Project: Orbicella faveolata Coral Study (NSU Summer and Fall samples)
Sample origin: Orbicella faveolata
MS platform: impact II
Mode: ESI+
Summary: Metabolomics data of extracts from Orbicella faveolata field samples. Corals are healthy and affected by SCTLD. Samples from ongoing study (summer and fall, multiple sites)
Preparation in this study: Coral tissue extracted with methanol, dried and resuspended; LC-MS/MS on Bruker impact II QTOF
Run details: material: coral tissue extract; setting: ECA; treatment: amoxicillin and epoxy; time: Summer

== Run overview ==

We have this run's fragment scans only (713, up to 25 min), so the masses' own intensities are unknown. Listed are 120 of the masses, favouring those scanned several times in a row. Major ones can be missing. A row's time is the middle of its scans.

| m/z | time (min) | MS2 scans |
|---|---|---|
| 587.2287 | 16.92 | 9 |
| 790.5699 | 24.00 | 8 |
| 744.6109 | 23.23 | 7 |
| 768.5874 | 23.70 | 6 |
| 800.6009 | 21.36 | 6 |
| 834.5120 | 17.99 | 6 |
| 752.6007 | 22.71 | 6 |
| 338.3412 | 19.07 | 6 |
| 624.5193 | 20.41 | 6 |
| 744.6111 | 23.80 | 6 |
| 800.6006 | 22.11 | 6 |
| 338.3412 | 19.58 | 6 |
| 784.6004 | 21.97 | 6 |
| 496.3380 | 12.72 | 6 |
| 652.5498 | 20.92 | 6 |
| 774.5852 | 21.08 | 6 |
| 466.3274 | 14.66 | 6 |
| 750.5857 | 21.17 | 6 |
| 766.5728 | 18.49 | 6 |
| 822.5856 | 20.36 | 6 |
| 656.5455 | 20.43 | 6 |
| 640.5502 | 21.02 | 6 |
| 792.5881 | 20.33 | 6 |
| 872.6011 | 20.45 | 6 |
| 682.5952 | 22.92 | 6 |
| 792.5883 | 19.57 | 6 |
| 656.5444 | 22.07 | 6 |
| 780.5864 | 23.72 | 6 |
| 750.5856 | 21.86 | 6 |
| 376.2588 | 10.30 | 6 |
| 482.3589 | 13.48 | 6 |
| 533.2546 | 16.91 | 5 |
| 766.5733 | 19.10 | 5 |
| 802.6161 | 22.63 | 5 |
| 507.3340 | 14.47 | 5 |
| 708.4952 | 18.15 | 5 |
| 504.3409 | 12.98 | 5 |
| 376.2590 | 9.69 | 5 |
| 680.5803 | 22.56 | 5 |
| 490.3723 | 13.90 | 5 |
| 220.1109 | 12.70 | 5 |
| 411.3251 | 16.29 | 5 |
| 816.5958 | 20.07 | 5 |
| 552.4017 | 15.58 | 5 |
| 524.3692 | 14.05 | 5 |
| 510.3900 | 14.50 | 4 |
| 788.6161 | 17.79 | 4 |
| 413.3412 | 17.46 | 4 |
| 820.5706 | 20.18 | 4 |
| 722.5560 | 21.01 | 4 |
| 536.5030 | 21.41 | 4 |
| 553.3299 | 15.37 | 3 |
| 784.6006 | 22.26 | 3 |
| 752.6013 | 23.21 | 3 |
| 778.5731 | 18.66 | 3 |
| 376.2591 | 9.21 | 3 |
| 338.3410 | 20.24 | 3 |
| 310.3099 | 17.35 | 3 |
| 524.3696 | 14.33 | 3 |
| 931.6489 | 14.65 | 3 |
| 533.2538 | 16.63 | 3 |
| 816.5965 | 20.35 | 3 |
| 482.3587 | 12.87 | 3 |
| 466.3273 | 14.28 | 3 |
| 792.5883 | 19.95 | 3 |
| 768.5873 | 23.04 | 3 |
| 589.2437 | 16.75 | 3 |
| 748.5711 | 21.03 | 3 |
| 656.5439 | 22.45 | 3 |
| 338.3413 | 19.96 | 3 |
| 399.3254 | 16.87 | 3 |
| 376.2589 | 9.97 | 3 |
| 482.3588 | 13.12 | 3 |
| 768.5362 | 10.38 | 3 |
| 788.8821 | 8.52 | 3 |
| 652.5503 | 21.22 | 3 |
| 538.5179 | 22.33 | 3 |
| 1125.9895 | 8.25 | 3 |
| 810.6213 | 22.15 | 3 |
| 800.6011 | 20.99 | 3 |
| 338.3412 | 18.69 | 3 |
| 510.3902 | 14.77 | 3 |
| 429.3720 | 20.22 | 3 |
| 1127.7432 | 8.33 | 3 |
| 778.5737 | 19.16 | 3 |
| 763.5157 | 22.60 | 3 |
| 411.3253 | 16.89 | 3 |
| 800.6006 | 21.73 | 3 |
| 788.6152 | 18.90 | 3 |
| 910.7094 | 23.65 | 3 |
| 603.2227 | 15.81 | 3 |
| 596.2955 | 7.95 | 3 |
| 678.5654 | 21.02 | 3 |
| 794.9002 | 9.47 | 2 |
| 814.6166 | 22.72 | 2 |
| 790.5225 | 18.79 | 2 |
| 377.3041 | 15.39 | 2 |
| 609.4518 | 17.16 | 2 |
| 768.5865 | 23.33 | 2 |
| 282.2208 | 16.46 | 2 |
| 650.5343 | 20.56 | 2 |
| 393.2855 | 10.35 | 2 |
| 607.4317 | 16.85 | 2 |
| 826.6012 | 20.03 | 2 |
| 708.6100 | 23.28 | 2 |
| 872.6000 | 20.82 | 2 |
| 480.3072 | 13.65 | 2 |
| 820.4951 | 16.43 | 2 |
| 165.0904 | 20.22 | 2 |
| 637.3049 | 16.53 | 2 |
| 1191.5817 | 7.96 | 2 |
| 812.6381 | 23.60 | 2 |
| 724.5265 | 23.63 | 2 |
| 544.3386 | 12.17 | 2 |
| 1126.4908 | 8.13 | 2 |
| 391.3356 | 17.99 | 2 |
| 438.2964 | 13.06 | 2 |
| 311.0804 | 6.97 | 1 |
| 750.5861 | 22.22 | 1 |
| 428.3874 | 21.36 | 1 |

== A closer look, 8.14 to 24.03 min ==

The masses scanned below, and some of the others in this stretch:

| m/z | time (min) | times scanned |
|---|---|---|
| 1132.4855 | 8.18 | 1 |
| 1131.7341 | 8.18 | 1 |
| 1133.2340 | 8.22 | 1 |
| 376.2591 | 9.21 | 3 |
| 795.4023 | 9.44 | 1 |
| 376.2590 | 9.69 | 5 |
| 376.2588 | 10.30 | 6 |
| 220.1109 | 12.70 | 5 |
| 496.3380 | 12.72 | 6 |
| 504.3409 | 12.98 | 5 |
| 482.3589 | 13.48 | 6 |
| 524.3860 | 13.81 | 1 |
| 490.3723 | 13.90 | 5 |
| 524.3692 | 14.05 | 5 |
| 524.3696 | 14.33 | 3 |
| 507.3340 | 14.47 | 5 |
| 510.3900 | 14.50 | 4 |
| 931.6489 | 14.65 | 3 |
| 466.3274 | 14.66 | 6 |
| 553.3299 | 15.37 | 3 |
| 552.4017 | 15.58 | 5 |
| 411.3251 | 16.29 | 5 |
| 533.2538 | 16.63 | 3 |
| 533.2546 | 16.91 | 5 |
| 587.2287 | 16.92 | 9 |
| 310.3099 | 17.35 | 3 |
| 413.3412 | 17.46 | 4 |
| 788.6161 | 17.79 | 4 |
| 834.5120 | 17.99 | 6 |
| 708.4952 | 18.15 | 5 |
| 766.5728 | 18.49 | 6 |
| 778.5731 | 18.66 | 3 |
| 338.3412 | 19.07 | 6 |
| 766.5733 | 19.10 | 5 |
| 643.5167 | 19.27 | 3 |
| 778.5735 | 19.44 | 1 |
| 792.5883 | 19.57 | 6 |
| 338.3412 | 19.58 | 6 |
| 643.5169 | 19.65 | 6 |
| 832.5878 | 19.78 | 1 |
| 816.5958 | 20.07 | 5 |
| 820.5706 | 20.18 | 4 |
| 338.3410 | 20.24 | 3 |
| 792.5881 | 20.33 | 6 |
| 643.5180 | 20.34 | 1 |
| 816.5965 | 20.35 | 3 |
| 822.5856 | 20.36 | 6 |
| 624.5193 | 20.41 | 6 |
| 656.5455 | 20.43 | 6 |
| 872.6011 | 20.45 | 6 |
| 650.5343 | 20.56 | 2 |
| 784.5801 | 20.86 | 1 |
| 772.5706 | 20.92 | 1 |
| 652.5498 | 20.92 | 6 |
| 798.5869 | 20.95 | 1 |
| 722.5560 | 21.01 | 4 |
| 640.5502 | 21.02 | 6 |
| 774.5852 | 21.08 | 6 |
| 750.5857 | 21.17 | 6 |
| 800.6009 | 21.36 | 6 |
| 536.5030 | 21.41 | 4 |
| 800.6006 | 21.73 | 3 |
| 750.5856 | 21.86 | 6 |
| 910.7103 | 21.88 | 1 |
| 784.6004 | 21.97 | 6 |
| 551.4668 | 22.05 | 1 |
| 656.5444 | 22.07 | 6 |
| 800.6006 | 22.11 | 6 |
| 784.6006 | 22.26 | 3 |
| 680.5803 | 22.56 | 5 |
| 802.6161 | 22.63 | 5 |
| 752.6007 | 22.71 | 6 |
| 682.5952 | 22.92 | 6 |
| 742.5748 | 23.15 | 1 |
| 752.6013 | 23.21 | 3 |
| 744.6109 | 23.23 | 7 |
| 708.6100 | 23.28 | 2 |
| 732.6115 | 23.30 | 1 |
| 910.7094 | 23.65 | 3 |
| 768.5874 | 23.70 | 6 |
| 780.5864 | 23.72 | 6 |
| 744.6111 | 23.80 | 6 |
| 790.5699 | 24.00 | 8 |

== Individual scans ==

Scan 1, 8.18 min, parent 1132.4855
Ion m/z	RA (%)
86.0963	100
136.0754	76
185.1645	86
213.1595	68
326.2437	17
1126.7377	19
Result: By mass alone: 136.0754 C8H10NO+, 86.0963 C5H12N+. Commonly read as 136.0754 (tyrosine immonium), 86.0963 (leucine or isoleucine immonium), though other structures fit.

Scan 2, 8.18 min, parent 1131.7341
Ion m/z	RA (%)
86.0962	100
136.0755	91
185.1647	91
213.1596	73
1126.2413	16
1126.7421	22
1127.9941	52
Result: By mass alone: 136.0755 C8H10NO+, 86.0962 C5H12N+. Commonly read as 136.0755 (tyrosine immonium), 86.0962 (leucine or isoleucine immonium), though other structures fit.

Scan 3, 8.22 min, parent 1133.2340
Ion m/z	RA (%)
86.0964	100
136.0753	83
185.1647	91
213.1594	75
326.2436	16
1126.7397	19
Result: By mass alone: 136.0753 C8H10NO+, 86.0964 C5H12N+. Commonly read as 136.0753 (tyrosine immonium), 86.0964 (leucine or isoleucine immonium), though other structures fit.

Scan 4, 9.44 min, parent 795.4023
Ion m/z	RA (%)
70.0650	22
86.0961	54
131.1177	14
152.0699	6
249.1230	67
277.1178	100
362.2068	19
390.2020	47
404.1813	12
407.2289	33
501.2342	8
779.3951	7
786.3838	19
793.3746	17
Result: By mass alone: 152.0699 C8H10NO2+, 131.1177 C6H15N2O+, 86.0961 C5H12N+, 70.0650 C4H8N+. Commonly read as 86.0961 (leucine or isoleucine immonium), 70.0650 (proline immonium), though other structures fit.

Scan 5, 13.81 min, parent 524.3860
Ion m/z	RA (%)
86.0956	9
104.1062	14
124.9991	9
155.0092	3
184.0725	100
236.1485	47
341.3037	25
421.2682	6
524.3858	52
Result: By mass alone: 104.1062 C5H14NO+, 86.0956 C5H12N+.

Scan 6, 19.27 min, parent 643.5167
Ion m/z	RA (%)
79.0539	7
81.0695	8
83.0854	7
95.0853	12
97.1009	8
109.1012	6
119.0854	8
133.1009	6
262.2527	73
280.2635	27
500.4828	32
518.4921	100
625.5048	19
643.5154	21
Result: C36H72N2O5P+; most likely C36H71N2O5P as [M+H]+. No structure assigned. Confidence 0.73.
Chance of each structure for C36H71N2O5P [M+H]+:
- CCCCCCCCCC=CCCC=CC(O)C(COP(=O)(O)CCN)NC(=O)CCCCCCCCCCCCCCC (57%)
- something else (43%)
Assigned peaks:
- 643.5154 C36H72N2O5P+ (precursor)
- 625.5048 C36H70N2O4P+
- 518.4921 C34H64NO2+
- 280.2635 C18H34NO+
- 262.2527 C18H32N+
- 133.1009 C10H13+
- 119.0854 C9H11+
- 109.1012 C8H13+
- 97.1009 C7H13+
- 95.0853 C7H11+
- 83.0854 C6H11+
- 81.0695 C6H9+
- 79.0539 C6H7+

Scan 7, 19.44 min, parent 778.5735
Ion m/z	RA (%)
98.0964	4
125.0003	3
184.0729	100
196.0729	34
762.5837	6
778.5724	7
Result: Tentative composition C45H81NO7P+. Confidence 0.77.
Assigned peaks:
- 778.5724 C45H81NO7P+ (precursor)
- 196.0729 C6H15NO4P+
- 184.0729 C5H15NO4P+
- 98.0964 C6H12N+

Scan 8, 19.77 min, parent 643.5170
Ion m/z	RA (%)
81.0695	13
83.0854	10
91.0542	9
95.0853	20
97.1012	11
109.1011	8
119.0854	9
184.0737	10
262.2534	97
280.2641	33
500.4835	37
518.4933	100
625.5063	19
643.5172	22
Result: C36H72N2O5P+; most likely C36H71N2O5P as [M+H]+. No structure assigned.

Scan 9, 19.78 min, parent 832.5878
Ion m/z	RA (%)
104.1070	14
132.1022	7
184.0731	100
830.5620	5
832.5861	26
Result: Tentative composition C48H83NO8P+. This scan alone may not settle the call. Confidence 0.65.
Assigned peaks:
- 832.5861 C48H83NO8P+ (precursor)
- 184.0731 C5H15NO4P+
- 104.1070 C5H14NO+

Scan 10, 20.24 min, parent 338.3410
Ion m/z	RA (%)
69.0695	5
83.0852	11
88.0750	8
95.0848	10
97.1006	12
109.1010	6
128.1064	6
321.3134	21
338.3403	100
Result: Tentatively the lipid FA 22:1 amide (C22H43NO, [M+H]+). Confidence 0.63.
Assigned peaks:
- 338.3403 C22H44NO+ (precursor)
- 321.3134 C22H41O+
- 128.1064 C7H14NO+
- 109.1010 C8H13+
- 97.1006 C7H13+
- 95.0848 C7H11+
- 88.0750 C4H10NO+
- 83.0852 C6H11+
- 69.0695 C5H9+

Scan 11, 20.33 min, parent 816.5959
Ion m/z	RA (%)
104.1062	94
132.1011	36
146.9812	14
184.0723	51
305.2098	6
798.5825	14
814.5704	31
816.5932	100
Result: Precursor loses H2O to 798.5825. By mass alone: 104.1062 C5H14NO+. Commonly read as 104.1062 (choline), though other structures fit.

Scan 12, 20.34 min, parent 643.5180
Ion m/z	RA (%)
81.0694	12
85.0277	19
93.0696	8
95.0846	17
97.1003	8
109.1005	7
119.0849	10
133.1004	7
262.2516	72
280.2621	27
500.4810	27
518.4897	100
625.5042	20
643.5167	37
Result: C36H72N2O5P+; most likely C36H71N2O5P as [M+H]+. No structure assigned. Confidence 0.73.
Chance of each structure for C36H71N2O5P [M+H]+:
- CCCCCCCCCC=CCCC=CC(O)C(COP(=O)(O)CCN)NC(=O)CCCCCCCCCCCCCCC (57%)
- something else (43%)
Assigned peaks:
- 643.5167 C36H72N2O5P+ (precursor)
- 625.5042 C36H70N2O4P+
- 518.4897 C34H64NO2+
- 500.4810 C34H62NO+
- 280.2621 C18H34NO+
- 262.2516 C18H32N+
- 133.1004 C10H13+
- 119.0849 C9H11+
- 109.1005 C8H13+
- 97.1003 C7H13+
- 95.0846 C7H11+
- 93.0696 C7H9+
- 85.0277 C4H5O2+
- 81.0694 C6H9+

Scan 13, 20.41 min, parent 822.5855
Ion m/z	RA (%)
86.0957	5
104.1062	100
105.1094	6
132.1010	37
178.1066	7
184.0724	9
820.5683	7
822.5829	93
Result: Tentative composition C50H80NO8+.
Assigned peaks:
- 822.5829 C50H80NO8+ (precursor)
- 178.1066 C7H16NO4+
- 132.1010 C6H14NO2+
- 104.1062 C5H14NO+
- 86.0957 C5H12N+

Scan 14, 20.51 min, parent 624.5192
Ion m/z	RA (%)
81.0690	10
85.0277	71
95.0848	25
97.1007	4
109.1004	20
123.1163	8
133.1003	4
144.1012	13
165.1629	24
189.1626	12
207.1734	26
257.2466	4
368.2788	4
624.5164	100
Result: Formula candidates: C37H70NO6+ 0.82. Under C37H70NO6+: fragments: 368.2788 C21H38NO4+, 257.2466 C16H33O2+, 207.1734 C14H23O+, 189.1626 C14H21+, 165.1629 C12H21+, 133.1003 C10H13+, 123.1163 C9H15+, 109.1004 C8H13+, 97.1007 C7H13+, 95.0848 C7H11+, 85.0277 C4H5O2+, 81.0690 C6H9+.

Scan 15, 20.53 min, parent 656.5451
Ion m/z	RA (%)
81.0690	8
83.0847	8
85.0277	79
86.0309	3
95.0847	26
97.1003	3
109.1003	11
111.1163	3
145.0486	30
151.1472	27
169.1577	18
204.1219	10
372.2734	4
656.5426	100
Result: By mass alone: 151.1472 C11H19+, 109.1003 C8H13+, 95.0847 C7H11+, 85.0277 C4H5O2+, 83.0847 C6H11+, 81.0690 C6H9+.

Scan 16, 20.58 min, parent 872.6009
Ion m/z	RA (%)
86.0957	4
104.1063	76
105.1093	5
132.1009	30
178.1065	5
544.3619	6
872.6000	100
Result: Tentative composition C54H82NO8+.
Assigned peaks:
- 872.6000 C54H82NO8+ (precursor)
- 544.3619 C32H50NO6+
- 178.1065 C7H16NO4+
- 132.1009 C6H14NO2+
- 104.1063 C5H14NO+
- 86.0957 C5H12N+

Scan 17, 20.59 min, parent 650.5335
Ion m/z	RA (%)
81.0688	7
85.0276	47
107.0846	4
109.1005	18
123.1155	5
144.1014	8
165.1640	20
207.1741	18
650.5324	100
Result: By mass alone: 144.1014 C7H14NO2+, 123.1155 C9H15+, 109.1005 C8H13+, 107.0846 C8H11+, 85.0276 C4H5O2+, 81.0688 C6H9+.

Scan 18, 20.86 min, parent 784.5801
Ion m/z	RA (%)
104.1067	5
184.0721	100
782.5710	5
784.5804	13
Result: C44H83NO8P+; most likely C44H82NO8P as [M+H]+. No structure assigned. This scan alone may not settle the call. Confidence 0.85.
Assigned peaks:
- 784.5804 C44H83NO8P+ (precursor)
- 184.0721 C5H15NO4P+
- 104.1067 C5H14NO+

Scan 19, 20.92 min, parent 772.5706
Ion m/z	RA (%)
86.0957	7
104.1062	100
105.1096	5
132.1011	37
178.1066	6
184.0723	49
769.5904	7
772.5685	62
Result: By mass alone: 104.1062 C5H14NO+, 86.0957 C5H12N+. Commonly read as 104.1062 (choline), though other structures fit.

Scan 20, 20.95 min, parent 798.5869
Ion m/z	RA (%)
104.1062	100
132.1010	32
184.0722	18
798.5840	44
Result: Tentative composition C48H80NO8+.
Assigned peaks:
- 798.5840 C48H80NO8+ (precursor)
- 132.1010 C6H14NO2+
- 104.1062 C5H14NO+

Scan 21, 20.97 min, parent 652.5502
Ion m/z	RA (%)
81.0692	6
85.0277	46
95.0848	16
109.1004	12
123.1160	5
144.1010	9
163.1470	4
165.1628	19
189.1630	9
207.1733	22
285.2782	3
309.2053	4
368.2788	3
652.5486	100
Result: C39H74NO6+; most likely C39H74NO6 as [M]+. No structure assigned. This scan alone may not settle the call. Confidence 0.75.
Assigned peaks:
- 652.5486 C39H74NO6+ (precursor)
- 368.2788 C21H38NO4+
- 309.2053 C18H29O4+
- 285.2782 C18H37O2+
- 207.1733 C14H23O+
- 189.1630 C14H21+
- 165.1628 C12H21+
- 163.1470 C12H19+
- 144.1010 C7H14NO2+
- 123.1160 C9H15+
- 109.1004 C8H13+
- 95.0848 C7H11+
- 85.0277 C4H5O2+
- 81.0692 C6H9+

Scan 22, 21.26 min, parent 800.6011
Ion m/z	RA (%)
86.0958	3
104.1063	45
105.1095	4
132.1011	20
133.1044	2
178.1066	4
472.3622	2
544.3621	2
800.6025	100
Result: Tentative composition C48H82NO8+.
Assigned peaks:
- 800.6025 C48H82NO8+ (precursor)
- 544.3621 C32H50NO6+
- 472.3622 C26H50NO6+
- 178.1066 C7H16NO4+
- 132.1011 C6H14NO2+
- 104.1063 C5H14NO+
- 86.0958 C5H12N+

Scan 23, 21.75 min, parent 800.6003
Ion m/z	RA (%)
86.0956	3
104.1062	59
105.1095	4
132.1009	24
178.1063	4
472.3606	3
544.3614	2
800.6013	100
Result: Tentative composition C48H82NO8+.
Assigned peaks:
- 800.6013 C48H82NO8+ (precursor)
- 472.3606 C26H50NO6+
- 178.1063 C7H16NO4+
- 132.1009 C6H14NO2+
- 104.1062 C5H14NO+
- 86.0956 C5H12N+

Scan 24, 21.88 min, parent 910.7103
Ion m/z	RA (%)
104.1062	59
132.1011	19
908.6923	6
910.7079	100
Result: Tentative composition C56H96NO8+.
Assigned peaks:
- 910.7079 C56H96NO8+ (precursor)
- 132.1011 C6H14NO2+
- 104.1062 C5H14NO+

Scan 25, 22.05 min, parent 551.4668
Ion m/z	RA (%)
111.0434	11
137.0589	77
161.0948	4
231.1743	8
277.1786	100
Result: Formula candidates: C34H63O5+ 0.75. Under C34H63O5+: fragments: 277.1786 C17H25O3+, 231.1743 C16H23O+, 161.0948 C11H13O+, 137.0589 C8H9O2+, 111.0434 C6H7O2+.

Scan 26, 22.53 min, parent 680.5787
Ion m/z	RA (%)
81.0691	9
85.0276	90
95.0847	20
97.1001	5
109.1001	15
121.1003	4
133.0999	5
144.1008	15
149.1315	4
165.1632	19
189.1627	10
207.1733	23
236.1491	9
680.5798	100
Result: Formula candidates: C41H78NO6+ 0.68. Under C41H78NO6+: fragment formulas: 236.1491 C10H22NO5+, 207.1733 C14H23O+, 189.1627 C14H21+, 165.1632 C12H21+, 149.1315 C11H17+, 133.0999 C10H13+, 121.1003 C9H13+, 109.1001 C8H13+, 97.1001 C7H13+, 95.0847 C7H11+, 85.0276 C4H5O2+, 81.0691 C6H9+.

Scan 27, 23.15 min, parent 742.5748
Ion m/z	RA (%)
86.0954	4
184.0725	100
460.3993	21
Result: C42H81NO7P+; most likely C42H80NO7P as [M+H]+. No structure assigned. Confidence 0.82. Class: Glycerophospholipids.
Assigned peaks:
- 184.0725 C5H15NO4P+
- 86.0954 C5H12N+

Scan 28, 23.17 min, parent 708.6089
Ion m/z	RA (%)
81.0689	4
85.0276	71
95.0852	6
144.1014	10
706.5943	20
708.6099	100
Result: Tentative composition C43H82NO6+. This scan alone may not settle the call. Confidence 0.69.
Assigned peaks:
- 708.6099 C43H82NO6+ (precursor)
- 144.1014 C7H14NO2+
- 95.0852 C7H11+
- 85.0276 C4H5O2+
- 81.0689 C6H9+

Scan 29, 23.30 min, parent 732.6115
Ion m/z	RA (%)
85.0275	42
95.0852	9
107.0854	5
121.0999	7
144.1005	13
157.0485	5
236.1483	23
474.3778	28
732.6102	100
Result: Formula candidates: C45H82NO6+ 0.89. Under C45H82NO6+: assigned ions: 474.3778 C26H52NO6+, 236.1483 C10H22NO5+, 157.0485 C7H9O4+, 121.0999 C9H13+, 107.0854 C8H11+, 95.0852 C7H11+, 85.0275 C4H5O2+.

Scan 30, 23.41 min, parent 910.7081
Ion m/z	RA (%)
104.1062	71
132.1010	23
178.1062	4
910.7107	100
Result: Tentative composition C56H96NO8+.
Assigned peaks:
- 910.7107 C56H96NO8+ (precursor)
- 178.1062 C7H16NO4+
- 132.1010 C6H14NO2+
- 104.1062 C5H14NO+

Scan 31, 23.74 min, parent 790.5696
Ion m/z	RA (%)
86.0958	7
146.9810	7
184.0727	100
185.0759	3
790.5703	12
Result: Tentative composition C44H82NNaO7P+. Confidence 0.74.
Assigned peaks:
- 790.5703 C44H82NNaO7P+ (precursor)
- 146.9810 C2H5NaO4P+
- 86.0958 C5H12N+

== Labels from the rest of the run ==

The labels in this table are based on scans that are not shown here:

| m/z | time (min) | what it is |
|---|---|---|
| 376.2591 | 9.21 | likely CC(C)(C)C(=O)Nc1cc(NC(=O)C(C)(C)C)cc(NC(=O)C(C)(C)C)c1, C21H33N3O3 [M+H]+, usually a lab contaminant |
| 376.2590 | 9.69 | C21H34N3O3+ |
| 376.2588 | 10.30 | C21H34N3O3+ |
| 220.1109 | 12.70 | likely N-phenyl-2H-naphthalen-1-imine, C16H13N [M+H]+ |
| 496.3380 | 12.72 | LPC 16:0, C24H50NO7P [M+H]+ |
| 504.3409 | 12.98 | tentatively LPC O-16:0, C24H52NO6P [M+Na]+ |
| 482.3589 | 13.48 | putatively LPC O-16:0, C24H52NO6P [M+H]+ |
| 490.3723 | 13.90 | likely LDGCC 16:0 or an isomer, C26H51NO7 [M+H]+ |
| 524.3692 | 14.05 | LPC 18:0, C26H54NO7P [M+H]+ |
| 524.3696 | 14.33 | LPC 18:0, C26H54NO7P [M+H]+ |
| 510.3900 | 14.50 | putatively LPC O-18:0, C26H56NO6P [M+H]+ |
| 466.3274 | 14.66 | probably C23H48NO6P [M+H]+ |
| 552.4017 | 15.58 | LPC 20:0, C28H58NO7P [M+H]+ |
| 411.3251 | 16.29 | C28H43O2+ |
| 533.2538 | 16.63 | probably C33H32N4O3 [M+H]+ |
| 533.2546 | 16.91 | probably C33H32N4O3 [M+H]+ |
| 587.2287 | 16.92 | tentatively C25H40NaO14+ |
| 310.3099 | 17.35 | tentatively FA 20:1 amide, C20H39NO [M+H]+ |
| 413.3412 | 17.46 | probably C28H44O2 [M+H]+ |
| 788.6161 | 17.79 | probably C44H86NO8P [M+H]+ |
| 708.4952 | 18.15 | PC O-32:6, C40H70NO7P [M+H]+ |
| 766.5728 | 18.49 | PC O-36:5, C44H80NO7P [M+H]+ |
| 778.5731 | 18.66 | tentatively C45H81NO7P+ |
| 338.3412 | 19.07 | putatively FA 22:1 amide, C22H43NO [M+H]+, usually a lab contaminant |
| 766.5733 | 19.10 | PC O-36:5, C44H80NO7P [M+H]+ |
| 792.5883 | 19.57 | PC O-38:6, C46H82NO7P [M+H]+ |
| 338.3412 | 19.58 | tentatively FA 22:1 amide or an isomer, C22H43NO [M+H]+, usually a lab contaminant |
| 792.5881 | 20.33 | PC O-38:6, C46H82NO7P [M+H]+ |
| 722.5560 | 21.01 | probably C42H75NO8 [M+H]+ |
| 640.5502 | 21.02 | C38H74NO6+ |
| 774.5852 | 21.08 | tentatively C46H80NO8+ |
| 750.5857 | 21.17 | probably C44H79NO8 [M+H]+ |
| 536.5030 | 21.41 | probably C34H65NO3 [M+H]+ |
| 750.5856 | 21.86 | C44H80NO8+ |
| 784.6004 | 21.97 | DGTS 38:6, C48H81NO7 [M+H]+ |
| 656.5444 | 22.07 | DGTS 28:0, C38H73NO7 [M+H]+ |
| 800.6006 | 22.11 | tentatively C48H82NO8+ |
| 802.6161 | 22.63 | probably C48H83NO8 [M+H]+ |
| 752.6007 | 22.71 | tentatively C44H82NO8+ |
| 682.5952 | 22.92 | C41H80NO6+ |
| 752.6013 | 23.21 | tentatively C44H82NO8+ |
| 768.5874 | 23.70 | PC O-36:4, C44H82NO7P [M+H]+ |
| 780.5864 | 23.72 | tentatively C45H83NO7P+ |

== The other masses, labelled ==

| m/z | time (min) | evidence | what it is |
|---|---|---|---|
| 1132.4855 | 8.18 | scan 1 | no label |
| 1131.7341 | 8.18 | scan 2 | no label |
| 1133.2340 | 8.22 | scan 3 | no label |
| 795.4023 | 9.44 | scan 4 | no label |
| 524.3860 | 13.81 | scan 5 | no label |
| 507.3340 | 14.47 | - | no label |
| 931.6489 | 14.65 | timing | probably [2M+H]+ of the molecule that gives 466.3274 (C23H48NO6P) |
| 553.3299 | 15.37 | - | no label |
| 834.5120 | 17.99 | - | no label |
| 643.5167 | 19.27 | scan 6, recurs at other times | probably C36H71N2O5P [M+H]+ (perhaps background, or a peak's tail) |
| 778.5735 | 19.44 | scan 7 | tentatively C45H81NO7P+ |
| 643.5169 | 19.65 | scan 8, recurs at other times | probably C36H71N2O5P [M+H]+ (perhaps background, or a peak's tail) |
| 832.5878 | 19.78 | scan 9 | tentatively C48H83NO8P+ |
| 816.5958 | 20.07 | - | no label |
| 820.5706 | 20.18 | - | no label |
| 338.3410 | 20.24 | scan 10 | tentatively FA 22:1 amide, C22H43NO [M+H]+, usually a lab contaminant |
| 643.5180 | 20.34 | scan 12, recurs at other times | probably C36H71N2O5P [M+H]+ (perhaps background, or a peak's tail) |
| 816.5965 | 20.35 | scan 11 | no label |
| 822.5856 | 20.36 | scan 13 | tentatively C50H80NO8+ |
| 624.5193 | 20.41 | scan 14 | no label |
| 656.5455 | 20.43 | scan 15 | no label |
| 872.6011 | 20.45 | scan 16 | tentatively C54H82NO8+ |
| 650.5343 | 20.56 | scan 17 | no label |
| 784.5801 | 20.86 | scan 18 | probably C44H82NO8P [M+H]+ |
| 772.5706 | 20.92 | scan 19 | no label |
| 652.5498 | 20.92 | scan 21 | probably C39H74NO6 [M]+ |
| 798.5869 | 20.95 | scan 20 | tentatively C48H80NO8+ |
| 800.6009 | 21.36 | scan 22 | tentatively C48H82NO8+ |
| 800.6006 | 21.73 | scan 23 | tentatively C48H82NO8+ |
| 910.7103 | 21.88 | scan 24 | tentatively C56H96NO8+ |
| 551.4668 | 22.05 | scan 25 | no label |
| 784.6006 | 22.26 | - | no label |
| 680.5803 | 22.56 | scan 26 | no label |
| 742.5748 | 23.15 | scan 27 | probably C42H80NO7P [M+H]+ |
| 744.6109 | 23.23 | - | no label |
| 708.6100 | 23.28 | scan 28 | tentatively C43H82NO6+ |
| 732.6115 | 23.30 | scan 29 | no label |
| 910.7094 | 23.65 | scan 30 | tentatively C56H96NO8+ |
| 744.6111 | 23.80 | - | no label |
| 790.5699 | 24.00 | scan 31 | tentatively C44H82NNaO7P+ |

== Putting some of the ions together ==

- At 14.66 min, 2 masses probably come from one molecule, C23H48NO6P: 466.3274 [M+H]+ and 931.6489 [2M+H]+.